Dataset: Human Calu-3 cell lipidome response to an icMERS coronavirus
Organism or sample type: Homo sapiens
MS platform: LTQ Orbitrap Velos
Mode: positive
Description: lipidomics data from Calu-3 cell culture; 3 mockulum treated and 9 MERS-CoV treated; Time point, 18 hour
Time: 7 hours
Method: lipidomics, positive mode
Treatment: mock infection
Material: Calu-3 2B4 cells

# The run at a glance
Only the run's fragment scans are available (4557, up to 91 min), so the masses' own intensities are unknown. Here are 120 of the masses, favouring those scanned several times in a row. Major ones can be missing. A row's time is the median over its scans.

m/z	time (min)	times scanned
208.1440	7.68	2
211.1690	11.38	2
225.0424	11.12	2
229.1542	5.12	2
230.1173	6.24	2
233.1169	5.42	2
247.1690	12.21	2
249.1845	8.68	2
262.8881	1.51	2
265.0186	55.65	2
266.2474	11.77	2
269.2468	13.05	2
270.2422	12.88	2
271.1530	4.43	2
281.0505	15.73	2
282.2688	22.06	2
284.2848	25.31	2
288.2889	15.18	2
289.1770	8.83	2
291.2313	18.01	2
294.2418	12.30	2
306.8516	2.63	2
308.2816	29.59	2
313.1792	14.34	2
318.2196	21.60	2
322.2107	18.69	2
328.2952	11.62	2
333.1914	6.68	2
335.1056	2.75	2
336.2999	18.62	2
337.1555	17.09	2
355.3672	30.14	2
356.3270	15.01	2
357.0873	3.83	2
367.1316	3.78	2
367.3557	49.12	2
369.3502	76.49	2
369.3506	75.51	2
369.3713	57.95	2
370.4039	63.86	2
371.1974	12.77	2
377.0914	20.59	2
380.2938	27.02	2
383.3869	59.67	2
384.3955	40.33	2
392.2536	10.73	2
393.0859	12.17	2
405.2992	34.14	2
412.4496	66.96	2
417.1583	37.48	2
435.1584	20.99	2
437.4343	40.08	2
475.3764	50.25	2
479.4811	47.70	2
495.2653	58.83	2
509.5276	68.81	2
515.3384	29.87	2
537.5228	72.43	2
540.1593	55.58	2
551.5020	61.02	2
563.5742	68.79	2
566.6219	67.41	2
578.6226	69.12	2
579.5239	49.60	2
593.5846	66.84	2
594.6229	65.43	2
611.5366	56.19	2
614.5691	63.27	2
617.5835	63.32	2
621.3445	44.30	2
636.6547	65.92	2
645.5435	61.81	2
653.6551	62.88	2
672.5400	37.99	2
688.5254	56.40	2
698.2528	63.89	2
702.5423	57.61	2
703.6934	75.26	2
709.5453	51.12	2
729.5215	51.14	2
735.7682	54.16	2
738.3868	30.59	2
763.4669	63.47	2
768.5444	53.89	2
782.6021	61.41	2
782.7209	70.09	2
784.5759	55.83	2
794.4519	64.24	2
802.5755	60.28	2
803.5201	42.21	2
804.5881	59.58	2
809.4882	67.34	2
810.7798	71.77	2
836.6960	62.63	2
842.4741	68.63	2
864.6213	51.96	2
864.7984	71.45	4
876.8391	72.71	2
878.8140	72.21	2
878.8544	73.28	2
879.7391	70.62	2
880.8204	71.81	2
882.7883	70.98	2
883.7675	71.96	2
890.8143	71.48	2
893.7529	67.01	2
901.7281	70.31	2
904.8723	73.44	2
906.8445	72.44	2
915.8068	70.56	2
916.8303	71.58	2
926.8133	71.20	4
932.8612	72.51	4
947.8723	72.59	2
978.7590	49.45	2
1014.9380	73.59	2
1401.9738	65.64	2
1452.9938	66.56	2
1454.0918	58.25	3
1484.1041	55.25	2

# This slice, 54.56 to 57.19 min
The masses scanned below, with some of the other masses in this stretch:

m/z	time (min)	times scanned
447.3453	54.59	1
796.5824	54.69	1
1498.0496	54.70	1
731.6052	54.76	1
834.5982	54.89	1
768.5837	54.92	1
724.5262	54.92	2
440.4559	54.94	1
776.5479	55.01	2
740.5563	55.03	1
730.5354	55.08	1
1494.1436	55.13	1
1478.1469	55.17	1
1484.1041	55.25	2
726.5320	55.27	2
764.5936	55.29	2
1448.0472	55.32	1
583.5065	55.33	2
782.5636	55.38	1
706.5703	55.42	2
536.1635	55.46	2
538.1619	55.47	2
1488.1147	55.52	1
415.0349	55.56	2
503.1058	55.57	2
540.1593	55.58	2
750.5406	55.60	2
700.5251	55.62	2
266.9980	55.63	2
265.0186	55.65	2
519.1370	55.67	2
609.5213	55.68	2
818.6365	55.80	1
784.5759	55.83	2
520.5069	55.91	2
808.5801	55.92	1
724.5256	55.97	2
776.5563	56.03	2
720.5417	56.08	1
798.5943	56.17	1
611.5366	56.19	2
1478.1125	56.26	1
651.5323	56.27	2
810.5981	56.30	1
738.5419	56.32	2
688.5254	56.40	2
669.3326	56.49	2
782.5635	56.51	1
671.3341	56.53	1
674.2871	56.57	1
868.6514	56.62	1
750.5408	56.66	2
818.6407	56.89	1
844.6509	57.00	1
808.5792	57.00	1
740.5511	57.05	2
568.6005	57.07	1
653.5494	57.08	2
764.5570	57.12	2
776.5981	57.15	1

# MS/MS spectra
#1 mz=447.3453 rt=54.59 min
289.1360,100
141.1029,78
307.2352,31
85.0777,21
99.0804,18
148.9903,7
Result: Ion formula probably C28H47O4+. Much of the strong signal is not assigned to this ion.

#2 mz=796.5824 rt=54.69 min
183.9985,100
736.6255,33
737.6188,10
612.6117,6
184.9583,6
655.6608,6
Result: Ion formula probably C45H83NO8P+. A better scan would help confirm this.

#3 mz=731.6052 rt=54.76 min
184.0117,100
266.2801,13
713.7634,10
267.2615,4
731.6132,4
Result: Ion formula C41H84N2O6P+; adduct and structure open. A better scan would help confirm this.

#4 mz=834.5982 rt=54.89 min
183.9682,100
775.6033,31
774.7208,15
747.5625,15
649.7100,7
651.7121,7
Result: Ion formula probably C48H85NO8P+. Much of the strong signal is not assigned to this ion.

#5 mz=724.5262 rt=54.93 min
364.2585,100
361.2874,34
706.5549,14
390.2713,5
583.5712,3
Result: Ion formula probably C41H75NO7P+.

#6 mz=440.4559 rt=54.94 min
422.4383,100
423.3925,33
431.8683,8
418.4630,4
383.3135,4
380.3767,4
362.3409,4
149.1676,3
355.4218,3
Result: Ion formula probably C27H58N3O+. A better scan would help confirm this. Much of the strong signal is not assigned to this ion.

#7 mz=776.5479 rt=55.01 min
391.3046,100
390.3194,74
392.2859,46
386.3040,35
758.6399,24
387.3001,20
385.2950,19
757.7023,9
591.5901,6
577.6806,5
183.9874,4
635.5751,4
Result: Ion formula probably C45H77NO7P+. The selected precursor is its M+2 isotope peak.

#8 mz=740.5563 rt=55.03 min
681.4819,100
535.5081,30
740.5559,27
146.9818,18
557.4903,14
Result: Tentatively the lipid PC O-32:1 (C40H80NO7P, [M+Na]+).
Peak formulas, by exact mass: 146.9818: C2H5NaO4P+ | 535.5081: C35H67O3+ | 681.4819: C37H71NaO7P+ (loss of C3H9N) | 740.5559: C40H80NNaO7P+ (precursor)

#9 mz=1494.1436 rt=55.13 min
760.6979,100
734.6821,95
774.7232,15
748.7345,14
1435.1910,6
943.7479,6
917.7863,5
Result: Ion formula probably C80H164N2NaO16P2+. This ion alone may not settle the call. Much of the strong signal is not assigned to this ion.

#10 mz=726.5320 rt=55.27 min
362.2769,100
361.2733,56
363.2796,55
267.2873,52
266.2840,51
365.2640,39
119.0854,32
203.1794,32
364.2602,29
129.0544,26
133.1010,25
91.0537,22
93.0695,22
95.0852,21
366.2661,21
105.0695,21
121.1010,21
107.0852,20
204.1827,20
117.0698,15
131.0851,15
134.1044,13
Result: Ion formula probably C41H75NO7P+. The selected precursor is its M+2 isotope peak.

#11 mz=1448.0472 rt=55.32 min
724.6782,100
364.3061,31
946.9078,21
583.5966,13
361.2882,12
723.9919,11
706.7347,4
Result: Ion formula probably C82H149N2O14P2+. This ion alone may not settle the call. Much of the strong signal is not assigned to this ion.

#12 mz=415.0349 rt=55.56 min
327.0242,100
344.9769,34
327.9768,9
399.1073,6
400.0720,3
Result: Reads as inorganic or metal-containing ion. A better scan would help confirm this.

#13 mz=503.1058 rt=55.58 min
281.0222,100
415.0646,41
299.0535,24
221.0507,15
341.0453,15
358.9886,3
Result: Reads as siloxane background ion. A better scan would help confirm this.

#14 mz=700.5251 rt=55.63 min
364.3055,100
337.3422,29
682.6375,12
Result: Ion formula probably C39H75NO7P+.

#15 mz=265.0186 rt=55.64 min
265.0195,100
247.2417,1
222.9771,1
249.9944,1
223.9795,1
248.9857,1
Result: Reads as inorganic or metal-containing ion.

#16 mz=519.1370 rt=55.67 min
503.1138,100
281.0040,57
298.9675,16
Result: Reads as siloxane background ion. A better scan would help confirm this.

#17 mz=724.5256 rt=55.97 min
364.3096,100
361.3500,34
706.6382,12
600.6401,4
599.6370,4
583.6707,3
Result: Ion formula C41H75NO7P+; adduct and structure open. A better scan would help confirm this.

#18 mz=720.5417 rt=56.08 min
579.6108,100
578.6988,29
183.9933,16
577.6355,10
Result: Ion formula probably C39H77NO8P+. The selected precursor is its M+2 isotope peak.

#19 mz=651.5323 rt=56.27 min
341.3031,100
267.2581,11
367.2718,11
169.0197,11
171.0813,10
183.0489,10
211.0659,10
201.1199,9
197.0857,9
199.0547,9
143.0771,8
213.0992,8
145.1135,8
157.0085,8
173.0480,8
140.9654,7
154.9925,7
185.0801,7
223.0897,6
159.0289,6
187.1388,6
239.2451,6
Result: Ion formula C43H71O4+; adduct and structure open. A better scan would help confirm this.

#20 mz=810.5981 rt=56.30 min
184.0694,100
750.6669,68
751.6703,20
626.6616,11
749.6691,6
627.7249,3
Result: Ion formula C46H85NO8P+; adduct and structure open.

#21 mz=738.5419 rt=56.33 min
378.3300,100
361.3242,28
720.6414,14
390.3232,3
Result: Ion formula C42H77NO7P+; adduct and structure open. A better scan would help confirm this.

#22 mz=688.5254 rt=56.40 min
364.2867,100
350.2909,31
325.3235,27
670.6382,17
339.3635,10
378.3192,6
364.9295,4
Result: Ion formula C38H75NO7P+; adduct and structure open. A better scan would help confirm this.

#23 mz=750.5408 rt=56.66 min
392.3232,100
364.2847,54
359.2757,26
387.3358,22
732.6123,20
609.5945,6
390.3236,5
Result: Ion formula C43H77NO7P+; adduct and structure open. A better scan would help confirm this.

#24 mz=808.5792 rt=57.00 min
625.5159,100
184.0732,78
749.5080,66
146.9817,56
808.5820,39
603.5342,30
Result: Ion formula probably C44H84NNaO8P+. Class: Glycerophospholipids.
Peak formulas, by exact mass: 146.9817: C2H5NaO4P+ | 603.5342: C39H71O4+ | 749.5080: C41H75NaO8P+ (loss of C3H9N) | 808.5820: C44H84NNaO8P+ (precursor)

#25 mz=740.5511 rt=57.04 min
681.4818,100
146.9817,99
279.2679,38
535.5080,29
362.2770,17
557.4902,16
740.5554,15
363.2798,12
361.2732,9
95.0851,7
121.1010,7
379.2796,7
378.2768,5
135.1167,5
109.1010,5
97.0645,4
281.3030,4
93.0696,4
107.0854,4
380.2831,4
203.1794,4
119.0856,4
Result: Ion C40H80NNaO7P+, likely [M+Na]+ of C40H80NO7P; structure open.
Peak formulas, by exact mass: 95.0851: C7H11+ | 97.0645: C6H9O+ | 109.1010: C8H13+ | 121.1010: C9H13+ | 135.1167: C10H15+ | 146.9817: C2H5NaO4P+ | 279.2679: C19H35O+ | 361.2732: C23H37O3+ | 535.5080: C35H67O3+ | 681.4818: C37H71NaO7P+ (loss of C3H9N) | 740.5554: C40H80NNaO7P+ (precursor)

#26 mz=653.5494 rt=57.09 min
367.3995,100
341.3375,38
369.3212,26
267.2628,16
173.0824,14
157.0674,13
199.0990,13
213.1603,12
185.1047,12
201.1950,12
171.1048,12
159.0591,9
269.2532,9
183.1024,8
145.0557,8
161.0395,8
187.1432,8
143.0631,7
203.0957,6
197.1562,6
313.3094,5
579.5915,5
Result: Ion formula C43H73O4+; adduct and structure open. A better scan would help confirm this. Much of the strong signal is not assigned to this ion.

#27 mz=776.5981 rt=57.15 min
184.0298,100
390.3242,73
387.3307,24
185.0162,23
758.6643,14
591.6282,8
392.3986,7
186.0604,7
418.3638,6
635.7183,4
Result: Ion formula probably C46H82NO8+.
Peak formulas, by exact mass: 186.0604: C4H12NO7+

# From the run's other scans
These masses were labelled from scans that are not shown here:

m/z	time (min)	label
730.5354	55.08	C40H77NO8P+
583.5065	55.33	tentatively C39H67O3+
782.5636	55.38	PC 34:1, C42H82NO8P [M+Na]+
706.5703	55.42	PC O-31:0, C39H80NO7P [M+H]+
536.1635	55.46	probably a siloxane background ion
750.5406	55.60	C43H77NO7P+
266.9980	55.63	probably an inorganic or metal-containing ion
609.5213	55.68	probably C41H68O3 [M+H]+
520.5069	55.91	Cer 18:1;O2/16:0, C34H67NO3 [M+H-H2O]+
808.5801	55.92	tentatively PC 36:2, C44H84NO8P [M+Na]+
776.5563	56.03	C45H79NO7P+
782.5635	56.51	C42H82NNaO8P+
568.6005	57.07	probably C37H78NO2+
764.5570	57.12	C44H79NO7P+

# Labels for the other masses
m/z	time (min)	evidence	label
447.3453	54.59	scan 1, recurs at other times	tentatively C28H47O4+ (the spectrum may be mixed) (perhaps background, or a peak's tail)
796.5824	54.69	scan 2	tentatively C45H83NO8P+
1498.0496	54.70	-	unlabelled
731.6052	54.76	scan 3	probably C41H84N2O6P+
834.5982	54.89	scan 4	tentatively C48H85NO8P+ (the spectrum may be mixed)
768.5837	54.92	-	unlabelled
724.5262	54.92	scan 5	tentatively C41H75NO7P+
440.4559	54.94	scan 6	tentatively C27H58N3O+ (the spectrum may be mixed)
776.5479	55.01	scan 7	perhaps an isotope peak of C45H77NO7P+
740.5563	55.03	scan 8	tentatively PC O-32:1, C40H80NO7P [M+Na]+
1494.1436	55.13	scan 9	tentatively C80H164N2NaO16P2+ (the spectrum may be mixed)
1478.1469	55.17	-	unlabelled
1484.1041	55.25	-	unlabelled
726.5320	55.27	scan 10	perhaps an isotope peak of C41H75NO7P+
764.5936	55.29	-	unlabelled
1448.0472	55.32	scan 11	tentatively C82H149N2O14P2+ (the spectrum may be mixed)
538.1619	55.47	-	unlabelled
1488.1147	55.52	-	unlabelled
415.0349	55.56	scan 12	probably an inorganic or metal-containing ion
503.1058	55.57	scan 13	probably a siloxane background ion
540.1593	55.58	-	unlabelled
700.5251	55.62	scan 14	tentatively C39H75NO7P+
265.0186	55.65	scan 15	probably an inorganic or metal-containing ion
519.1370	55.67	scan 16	probably a siloxane background ion
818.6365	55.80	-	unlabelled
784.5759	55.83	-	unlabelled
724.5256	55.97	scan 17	probably C41H75NO7P+
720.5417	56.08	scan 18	perhaps an isotope peak of C39H77NO8P+
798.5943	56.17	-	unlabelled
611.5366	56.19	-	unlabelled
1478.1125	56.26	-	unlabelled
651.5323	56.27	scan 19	probably C43H71O4+
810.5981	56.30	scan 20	probably C46H85NO8P+
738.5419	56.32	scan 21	probably C42H77NO7P+
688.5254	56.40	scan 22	probably C38H75NO7P+
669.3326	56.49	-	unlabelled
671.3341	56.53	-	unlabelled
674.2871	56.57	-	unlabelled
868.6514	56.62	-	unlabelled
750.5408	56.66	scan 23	probably C43H77NO7P+
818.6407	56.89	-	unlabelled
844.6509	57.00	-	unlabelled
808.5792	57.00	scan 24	tentatively C44H84NNaO8P+
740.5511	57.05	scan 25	probably C40H80NO7P [M+Na]+
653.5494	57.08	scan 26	probably C43H73O4+ (the spectrum may be mixed)
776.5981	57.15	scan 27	tentatively C46H82NO8+